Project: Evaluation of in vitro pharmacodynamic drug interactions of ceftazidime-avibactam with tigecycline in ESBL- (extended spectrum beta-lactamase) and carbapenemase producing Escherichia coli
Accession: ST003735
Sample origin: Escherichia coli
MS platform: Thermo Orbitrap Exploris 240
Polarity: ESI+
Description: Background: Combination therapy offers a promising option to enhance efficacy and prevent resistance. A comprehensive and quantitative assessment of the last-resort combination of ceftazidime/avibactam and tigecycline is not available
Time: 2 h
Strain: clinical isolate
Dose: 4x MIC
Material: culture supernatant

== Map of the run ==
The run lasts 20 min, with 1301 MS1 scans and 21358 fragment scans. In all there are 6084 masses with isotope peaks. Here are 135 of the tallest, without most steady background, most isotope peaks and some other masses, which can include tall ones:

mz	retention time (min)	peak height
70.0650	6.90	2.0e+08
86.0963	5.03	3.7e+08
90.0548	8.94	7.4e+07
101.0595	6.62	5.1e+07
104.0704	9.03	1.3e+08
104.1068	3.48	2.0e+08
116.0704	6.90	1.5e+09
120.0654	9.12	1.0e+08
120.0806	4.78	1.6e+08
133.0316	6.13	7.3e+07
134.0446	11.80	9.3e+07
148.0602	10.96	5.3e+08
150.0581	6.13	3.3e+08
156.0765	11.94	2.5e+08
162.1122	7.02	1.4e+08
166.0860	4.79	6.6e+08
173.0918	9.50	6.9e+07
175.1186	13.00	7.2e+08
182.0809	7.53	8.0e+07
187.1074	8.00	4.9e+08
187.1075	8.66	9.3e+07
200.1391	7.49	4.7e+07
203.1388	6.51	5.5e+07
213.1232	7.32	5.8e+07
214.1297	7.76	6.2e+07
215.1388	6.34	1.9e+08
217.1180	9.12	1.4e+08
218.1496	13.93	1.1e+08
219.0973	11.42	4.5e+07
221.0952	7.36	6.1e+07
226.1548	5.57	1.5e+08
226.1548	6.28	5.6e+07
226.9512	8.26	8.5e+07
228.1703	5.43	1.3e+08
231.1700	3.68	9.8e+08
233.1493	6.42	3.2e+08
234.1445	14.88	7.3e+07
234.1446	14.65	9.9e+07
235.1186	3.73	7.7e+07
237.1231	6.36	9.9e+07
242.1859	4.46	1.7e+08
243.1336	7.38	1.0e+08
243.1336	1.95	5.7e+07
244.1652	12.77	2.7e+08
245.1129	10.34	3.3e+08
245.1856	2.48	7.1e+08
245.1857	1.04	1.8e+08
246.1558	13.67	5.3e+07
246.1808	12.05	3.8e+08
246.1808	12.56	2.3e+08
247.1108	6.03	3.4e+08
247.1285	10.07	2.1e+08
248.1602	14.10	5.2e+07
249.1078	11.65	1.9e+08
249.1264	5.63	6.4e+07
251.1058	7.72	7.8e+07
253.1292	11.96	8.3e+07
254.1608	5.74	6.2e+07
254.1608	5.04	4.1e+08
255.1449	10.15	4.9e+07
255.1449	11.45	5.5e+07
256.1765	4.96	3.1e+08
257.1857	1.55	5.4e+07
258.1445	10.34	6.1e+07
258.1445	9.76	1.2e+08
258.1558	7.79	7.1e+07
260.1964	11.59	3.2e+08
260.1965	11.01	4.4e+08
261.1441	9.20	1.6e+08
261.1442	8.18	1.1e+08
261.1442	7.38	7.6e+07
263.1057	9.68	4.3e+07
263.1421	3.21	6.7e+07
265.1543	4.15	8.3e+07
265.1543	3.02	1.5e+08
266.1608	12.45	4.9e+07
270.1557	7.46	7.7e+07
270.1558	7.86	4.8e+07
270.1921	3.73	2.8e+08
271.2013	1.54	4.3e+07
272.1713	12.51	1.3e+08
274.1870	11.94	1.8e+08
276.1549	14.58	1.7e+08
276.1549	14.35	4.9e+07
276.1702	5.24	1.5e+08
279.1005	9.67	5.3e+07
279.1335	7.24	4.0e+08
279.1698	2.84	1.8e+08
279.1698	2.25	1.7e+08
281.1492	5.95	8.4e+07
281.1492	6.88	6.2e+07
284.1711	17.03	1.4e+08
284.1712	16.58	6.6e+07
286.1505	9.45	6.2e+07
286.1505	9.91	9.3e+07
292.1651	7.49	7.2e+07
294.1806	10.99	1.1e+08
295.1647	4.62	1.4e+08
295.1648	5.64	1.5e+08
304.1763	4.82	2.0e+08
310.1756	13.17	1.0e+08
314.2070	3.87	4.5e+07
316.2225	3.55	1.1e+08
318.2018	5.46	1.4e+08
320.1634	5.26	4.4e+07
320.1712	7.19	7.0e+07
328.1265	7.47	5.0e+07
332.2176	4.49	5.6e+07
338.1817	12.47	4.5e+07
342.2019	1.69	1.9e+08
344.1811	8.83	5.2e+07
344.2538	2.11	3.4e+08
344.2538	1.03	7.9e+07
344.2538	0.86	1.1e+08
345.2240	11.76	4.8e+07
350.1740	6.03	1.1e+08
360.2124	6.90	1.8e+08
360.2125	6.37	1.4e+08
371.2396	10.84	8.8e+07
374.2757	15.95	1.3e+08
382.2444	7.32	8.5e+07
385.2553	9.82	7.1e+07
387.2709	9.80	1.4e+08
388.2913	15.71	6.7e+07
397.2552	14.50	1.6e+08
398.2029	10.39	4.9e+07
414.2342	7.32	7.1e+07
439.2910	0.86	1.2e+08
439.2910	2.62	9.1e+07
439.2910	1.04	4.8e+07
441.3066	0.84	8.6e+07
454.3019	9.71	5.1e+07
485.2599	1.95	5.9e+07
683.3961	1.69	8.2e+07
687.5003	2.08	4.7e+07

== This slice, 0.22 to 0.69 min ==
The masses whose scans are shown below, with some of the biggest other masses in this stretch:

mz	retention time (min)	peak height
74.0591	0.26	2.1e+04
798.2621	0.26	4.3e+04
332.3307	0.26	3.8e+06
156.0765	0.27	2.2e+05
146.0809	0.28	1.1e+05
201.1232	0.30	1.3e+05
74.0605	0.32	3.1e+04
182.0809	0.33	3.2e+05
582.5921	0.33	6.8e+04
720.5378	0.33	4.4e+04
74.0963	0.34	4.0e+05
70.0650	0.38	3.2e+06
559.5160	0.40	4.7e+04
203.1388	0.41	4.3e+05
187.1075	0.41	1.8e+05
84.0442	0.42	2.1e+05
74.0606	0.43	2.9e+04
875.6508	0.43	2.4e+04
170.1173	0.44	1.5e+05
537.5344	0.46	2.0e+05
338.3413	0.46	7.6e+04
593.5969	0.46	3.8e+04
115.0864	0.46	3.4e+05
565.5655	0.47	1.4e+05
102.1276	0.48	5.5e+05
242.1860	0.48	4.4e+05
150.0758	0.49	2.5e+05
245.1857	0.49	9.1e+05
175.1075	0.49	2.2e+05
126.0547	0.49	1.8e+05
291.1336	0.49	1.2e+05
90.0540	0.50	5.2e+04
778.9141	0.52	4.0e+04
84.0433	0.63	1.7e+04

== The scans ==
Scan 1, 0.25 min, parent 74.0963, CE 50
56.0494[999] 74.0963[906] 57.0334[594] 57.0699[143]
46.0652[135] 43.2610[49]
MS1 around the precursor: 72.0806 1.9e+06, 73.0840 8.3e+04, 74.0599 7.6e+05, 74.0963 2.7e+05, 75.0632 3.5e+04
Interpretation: Ion C4H12N+, likely [M+H]+ of C4H11N; structure open. The spectrum may be mixed.

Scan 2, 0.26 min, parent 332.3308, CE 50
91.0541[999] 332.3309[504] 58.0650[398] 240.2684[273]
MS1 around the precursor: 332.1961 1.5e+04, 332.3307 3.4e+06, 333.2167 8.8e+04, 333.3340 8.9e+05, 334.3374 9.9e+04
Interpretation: [M]+ of C23H42N: Benzyl-dimethyl-tetradecylammonium, CCCCCCCCCCCCCC[N+](C)(C)Cc1ccccc1, or an isomer much like it. (p = 0.97). Class: Benzene and substituted derivatives.
Annotated peaks: 332.3309 precursor | 240.2684 C16H34N+ (loss of C7H8) | 91.0541 C7H7+ | 58.0650 C3H8N+

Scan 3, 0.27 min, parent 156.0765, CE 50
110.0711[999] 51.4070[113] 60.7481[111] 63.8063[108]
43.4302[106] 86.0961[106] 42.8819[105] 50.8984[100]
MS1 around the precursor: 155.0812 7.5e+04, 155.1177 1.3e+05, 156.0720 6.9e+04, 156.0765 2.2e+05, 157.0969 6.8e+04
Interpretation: Ion C6H10N3O2+, likely [M+H]+ of C6H9N3O2; structure open. (p = 0.86).
Annotated peaks: 110.0711 C5H8N3+ (loss of CH2O2)
Chance of each structure for C6H9N3O2 [M+H]+: histidine, NC(Cc1c[nH]cn1)C(=O)O, p=37% | 3-(1-Pyrazolyl)-alanine, NC(Cn1cccn1)C(=O)O, p=3% | Cc1ncc(N)n1CC(=O)O (in silico), p=3% | other, p=57%

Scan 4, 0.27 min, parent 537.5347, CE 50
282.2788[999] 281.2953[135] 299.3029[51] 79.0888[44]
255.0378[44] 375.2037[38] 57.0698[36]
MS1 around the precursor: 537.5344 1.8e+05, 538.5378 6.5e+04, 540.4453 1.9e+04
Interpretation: Tentatively N-[2-(hexadecanoylamino)ethyl]hexadecanamide, CCCCCCCCCCCCCCCC(=O)NCCNC(=O)CCCCCCCCCCCCCCC or a related isomer (C34H68N2O2, [M+H]+). (p = 0.51). Class: Fatty Acyls.
Annotated peaks: 282.2788 C18H36NO+ | 281.2953 C18H37N2+
Chance of each structure for C34H68N2O2 [M+H]+: N-[2-(hexadecanoylamino)ethyl]hexadecanamide, CCCCCCCCCCCCCCCC(=O)NCCNC(=O)CCCCCCCCCCCCCCC, p=42% | 2-hexyl-N-[2-(2-hexyldecanoylamino)ethyl]decanamide, CCCCCCCCC(CCCCCC)C(=O)NCCNC(=O)C(CCCCCC)CCCCCCCC, p=4% | other, p=54%

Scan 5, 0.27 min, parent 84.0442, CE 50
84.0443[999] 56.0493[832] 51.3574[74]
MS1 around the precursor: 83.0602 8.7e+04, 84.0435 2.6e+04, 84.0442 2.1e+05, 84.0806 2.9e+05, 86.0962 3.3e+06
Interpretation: Ion C4H6NO+, likely [M+H]+ of C4H5NO; structure open. This scan alone may not settle the call. (p = 0.73) The spectrum may be mixed.
Annotated peaks: 84.0443 precursor | 56.0493 C3H6N+ (loss of CO)

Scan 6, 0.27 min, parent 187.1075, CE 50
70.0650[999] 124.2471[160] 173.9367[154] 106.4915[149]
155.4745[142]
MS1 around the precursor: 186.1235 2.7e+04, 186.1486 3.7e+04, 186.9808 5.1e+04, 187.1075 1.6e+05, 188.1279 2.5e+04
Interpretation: Composition C8H15N2O3+; not identified further. This scan alone may not settle the call. (p = 0.98).
Annotated peaks: 70.0650 C4H8N+ (loss of C4H7NO3)
Chance of each structure for C8H14N2O3 [M+H]+: Alanyl-proline, CC(N)C(=O)N1CCCC1C(=O)O, p=9% | Methyl prolylglycinate, COC(=O)CNC(=O)C1CCCN1, p=5% | other, p=86%

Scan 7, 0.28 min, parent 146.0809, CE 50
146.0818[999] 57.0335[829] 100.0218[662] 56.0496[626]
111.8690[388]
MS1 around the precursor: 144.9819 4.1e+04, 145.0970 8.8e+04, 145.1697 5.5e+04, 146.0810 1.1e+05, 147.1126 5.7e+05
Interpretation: Ion C6H12NO3+, likely [M+H]+ of C6H11NO3; structure open. (p = 0.78).
Annotated peaks: 146.0818 precursor | 57.0335 C3H5O+ (loss of C3H7NO2) | 56.0496 C3H6N+ (loss of C3H6O3)

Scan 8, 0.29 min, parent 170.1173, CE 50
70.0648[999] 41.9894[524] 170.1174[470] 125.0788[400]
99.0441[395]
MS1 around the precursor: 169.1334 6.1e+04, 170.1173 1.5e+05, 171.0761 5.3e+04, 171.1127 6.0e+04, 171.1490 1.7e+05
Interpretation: Ion C9H16NO2+, likely [M+H]+ of C9H15NO2; structure open. (p = 0.85).
Annotated peaks: 170.1174 precursor | 99.0441 C5H7O2+ (loss of C4H9N) | 70.0648 C4H8N+ (loss of C5H8O2)

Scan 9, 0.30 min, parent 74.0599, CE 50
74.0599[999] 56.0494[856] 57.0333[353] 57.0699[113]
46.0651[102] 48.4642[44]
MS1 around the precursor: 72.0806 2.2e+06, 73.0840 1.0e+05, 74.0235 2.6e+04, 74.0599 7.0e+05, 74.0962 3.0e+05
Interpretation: Ion C3H8NO+, likely [M+H]+ of C3H7NO; structure open. (p = 0.89).
Annotated peaks: 74.0599 precursor | 57.0333 C3H5O+ (loss of NH3) | 56.0494 C3H6N+ (loss of H2O) | 46.0651 C2H8N+ (loss of CO)
Chance of each structure for C3H7NO [M+H]+: Aminoacetone, CC(=O)CN, p=39% | Propanamide, CCC(N)=O, p=9% | 2-aminoprop-2-en-1-ol, C=C(N)CO, p=3% | other, p=49%

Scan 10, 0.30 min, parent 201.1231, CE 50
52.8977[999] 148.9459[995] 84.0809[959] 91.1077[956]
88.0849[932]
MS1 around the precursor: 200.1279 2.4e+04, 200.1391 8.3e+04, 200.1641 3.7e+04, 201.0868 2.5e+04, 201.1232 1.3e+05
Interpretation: Tentative composition C9H17N2O3+. This scan alone may not settle the call. Some main peaks are unassigned, so the spectrum may be mixed.

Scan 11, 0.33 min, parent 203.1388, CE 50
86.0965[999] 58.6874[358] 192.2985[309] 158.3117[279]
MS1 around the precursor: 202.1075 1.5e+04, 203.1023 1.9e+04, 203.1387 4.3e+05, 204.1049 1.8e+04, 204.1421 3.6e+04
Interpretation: Ion C9H19N2O3+, likely [M+H]+ of C9H18N2O3; structure open. (p = 0.92). Class: Carboxylic acids and derivatives. This scan alone may not settle the call.
Annotated peaks: 86.0965 C5H12N+ (loss of C4H7NO3)
Chance of each structure for C9H18N2O3 [M+H]+: Ala-Leu, CC(C)CC(NC(=O)C(C)N)C(=O)O, p=48% | Ala-Ile, CCC(C)C(NC(=O)C(C)N)C(=O)O, p=9% | other, p=43%

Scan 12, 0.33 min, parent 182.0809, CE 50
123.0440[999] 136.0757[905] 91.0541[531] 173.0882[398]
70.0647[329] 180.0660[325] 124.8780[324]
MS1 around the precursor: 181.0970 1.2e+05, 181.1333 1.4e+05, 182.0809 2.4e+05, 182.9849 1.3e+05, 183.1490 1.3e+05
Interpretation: Tentatively Tyrosine, NC(Cc1ccc(O)cc1)C(=O)O (C9H11NO3, [M+H]+). (p = 0.52).
Annotated peaks: 136.0757 C8H10NO+ (loss of CH2O2) | 123.0440 C7H7O2+ (loss of C2H5NO) | 91.0541 C7H7+ (loss of C2H5NO3) | 70.0647 C4H8N+ (loss of C5H4O3)
Chance of each structure for C9H11NO3 [M+H]+: Tyrosine, NC(Cc1ccc(O)cc1)C(=O)O, p=52% | other, p=48%

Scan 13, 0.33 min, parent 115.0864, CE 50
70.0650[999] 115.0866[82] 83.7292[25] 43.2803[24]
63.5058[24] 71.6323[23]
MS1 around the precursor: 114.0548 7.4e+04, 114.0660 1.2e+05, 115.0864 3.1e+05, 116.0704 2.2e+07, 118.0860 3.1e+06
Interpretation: Composition C5H11N2O+; not identified further. (p = 0.98). Class: Carboxylic acids and derivatives. This scan alone may not settle the call.
Annotated peaks: 115.0866 precursor | 70.0650 C4H8N+ (loss of CH3NO)
Chance of each structure: 3-aminopiperidin-2-one, NC1CCCNC1=O as [M+H]+, p=31% | Ornithine, NCCCC(N)C(=O)O as [M+H-H2O]+, p=25% | prolinamide, NC(=O)C1CCCN1 as [M+H]+, p=6% | other, p=38%

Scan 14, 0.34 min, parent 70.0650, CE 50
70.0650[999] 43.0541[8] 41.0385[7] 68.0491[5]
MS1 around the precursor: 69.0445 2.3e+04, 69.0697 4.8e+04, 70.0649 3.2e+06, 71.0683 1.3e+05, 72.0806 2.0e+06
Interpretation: Composition C4H8N+; not identified further. (p = 0.99).
Annotated peaks: 70.0650 precursor | 43.0541 C3H7+ (loss of HCN) | 41.0385 C3H5+ (loss of CH3N)

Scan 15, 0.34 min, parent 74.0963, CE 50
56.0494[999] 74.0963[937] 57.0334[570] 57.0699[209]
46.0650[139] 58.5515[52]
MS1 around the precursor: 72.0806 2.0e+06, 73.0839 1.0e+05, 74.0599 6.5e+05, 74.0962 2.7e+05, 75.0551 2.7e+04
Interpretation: Ion C4H12N+, likely [M+H]+ of C4H11N; structure open. The spectrum may be mixed.

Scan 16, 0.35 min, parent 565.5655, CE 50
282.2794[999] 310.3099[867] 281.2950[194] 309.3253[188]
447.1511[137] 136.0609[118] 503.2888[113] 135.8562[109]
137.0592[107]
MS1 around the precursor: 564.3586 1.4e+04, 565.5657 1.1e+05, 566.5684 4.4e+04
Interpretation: Tentatively N-[2-(hexadecanoylamino)ethyl]octadecanamide, CCCCCCCCCCCCCCCCCC(=O)NCCNC(=O)CCCCCCCCCCCCCCC or a related isomer (C36H72N2O2, [M+H]+). (p = 0.52).
Annotated peaks: 310.3099 C20H40NO+ | 309.3253 C20H41N2+ | 282.2794 C18H36NO+ | 281.2950 C18H37N2+ | 137.0592 C8H9O2+
Chance of each structure for C36H72N2O2 [M+H]+: N-[2-(hexadecanoylamino)ethyl]octadecanamide, CCCCCCCCCCCCCCCCCC(=O)NCCNC(=O)CCCCCCCCCCCCCCC, p=41% | other, p=59%

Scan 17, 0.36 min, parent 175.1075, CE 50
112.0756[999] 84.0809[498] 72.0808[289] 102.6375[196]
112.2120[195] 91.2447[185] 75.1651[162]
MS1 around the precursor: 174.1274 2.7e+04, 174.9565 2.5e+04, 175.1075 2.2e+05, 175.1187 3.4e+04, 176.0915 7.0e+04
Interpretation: Ion C7H15N2O3+, likely [M+H]+ of C7H14N2O3; structure open. (p = 0.85). Class: Carboxylic acids and derivatives.
Annotated peaks: 112.0756 C6H10NO+ (loss of CH5NO2) | 84.0809 C5H10N+ (loss of C2H5NO3) | 72.0808 C4H10N+ (loss of C3H5NO3)
Chance of each structure for C7H14N2O3 [M+H]+: N-epsilon-Formyl-L-lysine, NC(CCCCNC=O)C(=O)O, p=13% | other, p=87%

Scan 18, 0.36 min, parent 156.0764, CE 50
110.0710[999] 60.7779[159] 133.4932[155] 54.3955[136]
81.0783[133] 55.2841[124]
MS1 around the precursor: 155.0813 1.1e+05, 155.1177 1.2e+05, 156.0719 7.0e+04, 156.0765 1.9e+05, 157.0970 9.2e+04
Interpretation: Tentatively histidine, NC(Cc1c[nH]cn1)C(=O)O (C6H9N3O2, [M+H]+). (p = 0.70). Class: Carboxylic acids and derivatives. This scan alone may not settle the call.
Annotated peaks: 110.0710 C5H8N3+ (loss of CH2O2)
Chance of each structure for C6H9N3O2 [M+H]+: histidine, NC(Cc1c[nH]cn1)C(=O)O, p=70% | other, p=30%

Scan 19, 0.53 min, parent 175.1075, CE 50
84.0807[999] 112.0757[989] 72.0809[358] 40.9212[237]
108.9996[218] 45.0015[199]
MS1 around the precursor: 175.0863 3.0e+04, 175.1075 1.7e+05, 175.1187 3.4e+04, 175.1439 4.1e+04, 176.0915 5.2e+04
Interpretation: Composition C7H15N2O3+; not identified further. (p = 0.99). Class: Carboxylic acids and derivatives.
Annotated peaks: 112.0757 C6H10NO+ (loss of CH5NO2) | 84.0807 C5H10N+ (loss of C2H5NO3) | 72.0809 C4H10N+ (loss of C3H5NO3)

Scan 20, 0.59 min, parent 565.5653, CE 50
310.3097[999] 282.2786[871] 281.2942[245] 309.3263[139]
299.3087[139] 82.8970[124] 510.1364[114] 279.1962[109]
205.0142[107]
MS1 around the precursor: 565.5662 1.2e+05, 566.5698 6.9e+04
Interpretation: Tentatively N-[2-(hexadecanoylamino)ethyl]octadecanamide, CCCCCCCCCCCCCCCCCC(=O)NCCNC(=O)CCCCCCCCCCCCCCC or a related isomer (C36H72N2O2, [M+H]+). (p = 0.52).
Annotated peaks: 310.3097 C20H40NO+ | 309.3263 C20H41N2+ | 282.2786 C18H36NO+ | 281.2942 C18H37N2+
Chance of each structure for C36H72N2O2 [M+H]+: N-[2-(hexadecanoylamino)ethyl]octadecanamide, CCCCCCCCCCCCCCCCCC(=O)NCCNC(=O)CCCCCCCCCCCCCCC, p=42% | other, p=58%

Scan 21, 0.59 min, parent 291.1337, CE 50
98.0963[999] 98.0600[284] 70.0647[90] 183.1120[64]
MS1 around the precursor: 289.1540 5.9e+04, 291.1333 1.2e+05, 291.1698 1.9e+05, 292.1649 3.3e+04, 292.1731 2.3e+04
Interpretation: Ion C15H19N2O4+, likely [M+H]+ of C15H18N2O4; structure open. (p = 0.88) The spectrum may be mixed.
Annotated peaks: 183.1120 C9H15N2O2+ (loss of C6H4O2) | 98.0963 C6H12N+ (loss of C9H7NO4) | 98.0600 C5H8NO+ (loss of C10H11NO3) | 70.0647 C4H8N+

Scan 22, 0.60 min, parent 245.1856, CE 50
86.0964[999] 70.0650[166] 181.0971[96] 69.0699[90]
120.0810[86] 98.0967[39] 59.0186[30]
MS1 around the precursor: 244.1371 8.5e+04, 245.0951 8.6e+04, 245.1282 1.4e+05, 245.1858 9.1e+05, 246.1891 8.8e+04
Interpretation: Tentatively H-Leu-Ile-OH, CCC(C)C(NC(=O)C(N)CC(C)C)C(=O)O or a related isomer (C12H24N2O3, [M+H]+). (p = 0.57). Class: Carboxylic acids and derivatives.
Annotated peaks: 120.0810 C8H10N+ | 86.0964 C5H12N+ (loss of C7H13NO3) | 70.0650 C4H8N+ (loss of C8H17NO3) | 69.0699 C5H9+ (loss of C7H16N2O3)

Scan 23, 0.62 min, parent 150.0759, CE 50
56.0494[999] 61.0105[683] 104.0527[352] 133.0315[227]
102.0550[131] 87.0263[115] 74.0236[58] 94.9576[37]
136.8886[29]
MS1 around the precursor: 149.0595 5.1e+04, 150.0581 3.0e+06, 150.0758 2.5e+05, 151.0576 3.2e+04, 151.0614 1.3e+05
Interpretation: Ion C5H12NO4+, likely [M+H]+ of C5H11NO4; structure open. Some main peaks are unassigned, so the spectrum may be mixed. The spectrum may be mixed.

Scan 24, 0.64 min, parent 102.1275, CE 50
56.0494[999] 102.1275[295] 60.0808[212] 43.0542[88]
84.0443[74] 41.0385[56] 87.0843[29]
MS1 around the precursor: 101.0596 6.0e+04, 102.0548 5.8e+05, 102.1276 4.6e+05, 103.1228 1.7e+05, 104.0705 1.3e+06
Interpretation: Ion C6H16N+, likely [M+H]+ of C6H15N; structure open. The spectrum may be mixed.

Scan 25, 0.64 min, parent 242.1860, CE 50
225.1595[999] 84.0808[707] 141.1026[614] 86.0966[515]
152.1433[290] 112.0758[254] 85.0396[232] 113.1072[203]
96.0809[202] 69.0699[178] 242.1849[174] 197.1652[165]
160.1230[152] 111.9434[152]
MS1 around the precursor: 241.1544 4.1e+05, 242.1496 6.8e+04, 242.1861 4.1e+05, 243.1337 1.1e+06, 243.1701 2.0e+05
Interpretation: Ion C12H24N3O2+, likely [M+H]+ of C12H23N3O2; structure open. (p = 0.74).
Annotated peaks: 242.1849 precursor | 225.1595 C12H21N2O2+ (loss of NH3) | 197.1652 C11H21N2O+ (loss of CH3NO) | 152.1433 C10H18N+ (loss of C2H6N2O2) | 141.1026 C7H13N2O+ (loss of C5H11NO) | 113.1072 C6H13N2+ (loss of C6H11NO2) | 112.0758 C6H10NO+ (loss of C6H14N2O) | 96.0809 C6H10N+ (loss of C6H14N2O2) | 86.0966 C5H12N+ (loss of C7H12N2O2) | 85.0396 C3H5N2O+ (loss of C9H19NO) | 84.0808 C5H10N+ (loss of C7H14N2O2) | 69.0699 C5H9+ (loss of C7H15N3O2)
Chance of each structure for C12H23N3O2 [M+H]+: 3-(4-aminobutyl)-6-(2-methylpropyl)piperazine-2,5-dione, CC(C)CC1NC(=O)C(CCCCN)NC1=O, p=34% | 3-(4-aminobutyl)-6-[(2S)-butan-2-yl]piperazine-2,5-dione, CCC(C)C1NC(=O)C(CCCCN)NC1=O (in silico), p=12% | other, p=54%

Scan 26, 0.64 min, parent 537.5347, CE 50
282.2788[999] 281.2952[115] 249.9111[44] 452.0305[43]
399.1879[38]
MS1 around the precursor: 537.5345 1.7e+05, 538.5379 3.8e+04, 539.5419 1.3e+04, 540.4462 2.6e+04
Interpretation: Tentatively N-[2-(hexadecanoylamino)ethyl]hexadecanamide, CCCCCCCCCCCCCCCC(=O)NCCNC(=O)CCCCCCCCCCCCCCC or a related isomer (C34H68N2O2, [M+H]+). (p = 0.55). Class: Fatty Acyls.
Annotated peaks: 282.2788 C18H36NO+ | 281.2952 C18H37N2+

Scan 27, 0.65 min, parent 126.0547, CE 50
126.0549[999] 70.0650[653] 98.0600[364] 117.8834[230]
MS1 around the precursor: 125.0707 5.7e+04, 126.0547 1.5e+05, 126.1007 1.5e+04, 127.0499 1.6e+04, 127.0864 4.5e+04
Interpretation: Ion C6H8NO2+, likely [M+H]+ of C6H7NO2; structure open. (p = 0.77).
Annotated peaks: 126.0549 precursor | 98.0600 C5H8NO+ (loss of CO) | 70.0650 C4H8N+ (loss of C2O2)

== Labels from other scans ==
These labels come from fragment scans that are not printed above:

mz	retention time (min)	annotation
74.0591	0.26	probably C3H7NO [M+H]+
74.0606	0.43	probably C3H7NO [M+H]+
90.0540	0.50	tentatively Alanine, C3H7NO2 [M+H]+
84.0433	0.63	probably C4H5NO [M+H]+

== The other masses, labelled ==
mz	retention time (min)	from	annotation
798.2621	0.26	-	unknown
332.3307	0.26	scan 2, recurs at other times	Benzyl-dimethyl-tetradecylammonium or an isomer, C23H42N [M]+, usually a lab contaminant (perhaps background, or a peak's tail)
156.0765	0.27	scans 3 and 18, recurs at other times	tentatively histidine, C6H9N3O2 [M+H]+ (perhaps background, or a peak's tail)
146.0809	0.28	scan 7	probably C6H11NO3 [M+H]+
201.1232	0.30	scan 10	tentatively C9H17N2O3+ (the spectrum may be mixed)
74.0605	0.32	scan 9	probably C3H7NO [M+H]+
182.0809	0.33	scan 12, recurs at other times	tentatively Tyrosine, C9H11NO3 [M+H]+ (perhaps background, or a peak's tail)
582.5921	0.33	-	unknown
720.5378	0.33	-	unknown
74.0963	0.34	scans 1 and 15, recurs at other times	probably C4H11N [M+H]+ (the spectrum may be mixed) (perhaps background, or a peak's tail)
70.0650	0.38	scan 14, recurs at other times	C4H8N+ (perhaps background, or a peak's tail)
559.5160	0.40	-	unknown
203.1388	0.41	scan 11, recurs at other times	probably C9H18N2O3 [M+H]+ (perhaps background, or a peak's tail)
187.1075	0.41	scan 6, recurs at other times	probably C8H15N2O3+ (perhaps background, or a peak's tail)
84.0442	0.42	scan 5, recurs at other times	probably C4H5NO [M+H]+ (the spectrum may be mixed) (perhaps background, or a peak's tail)
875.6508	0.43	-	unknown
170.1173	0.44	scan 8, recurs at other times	probably C9H15NO2 [M+H]+ (perhaps background, or a peak's tail)
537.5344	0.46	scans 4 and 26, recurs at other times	tentatively N-[2-(hexadecanoylamino)ethyl]hexadecanamide or an isomer, C34H68N2O2 [M+H]+, usually a lab contaminant (perhaps background, or a peak's tail)
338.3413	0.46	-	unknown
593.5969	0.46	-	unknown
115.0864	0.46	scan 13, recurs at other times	probably C5H11N2O+ (perhaps background, or a peak's tail)
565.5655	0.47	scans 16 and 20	tentatively N-[2-(hexadecanoylamino)ethyl]octadecanamide or an isomer, C36H72N2O2 [M+H]+, usually a lab contaminant
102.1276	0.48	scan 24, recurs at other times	probably C6H15N [M+H]+ (the spectrum may be mixed) (perhaps background, or a peak's tail)
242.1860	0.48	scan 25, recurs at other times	probably C12H23N3O2 [M+H]+ (perhaps background, or a peak's tail)
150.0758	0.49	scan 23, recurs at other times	probably C5H11NO4 [M+H]+ (the spectrum may be mixed) (perhaps background, or a peak's tail)
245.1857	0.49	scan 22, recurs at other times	tentatively H-Leu-Ile-OH or an isomer, C12H24N2O3 [M+H]+ (perhaps background, or a peak's tail)
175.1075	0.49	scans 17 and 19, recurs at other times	probably C7H14N2O3 [M+H]+ (perhaps background, or a peak's tail)
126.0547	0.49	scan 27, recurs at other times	probably C6H7NO2 [M+H]+ (perhaps background, or a peak's tail)
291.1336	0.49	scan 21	probably C15H18N2O4 [M+H]+ (the spectrum may be mixed)
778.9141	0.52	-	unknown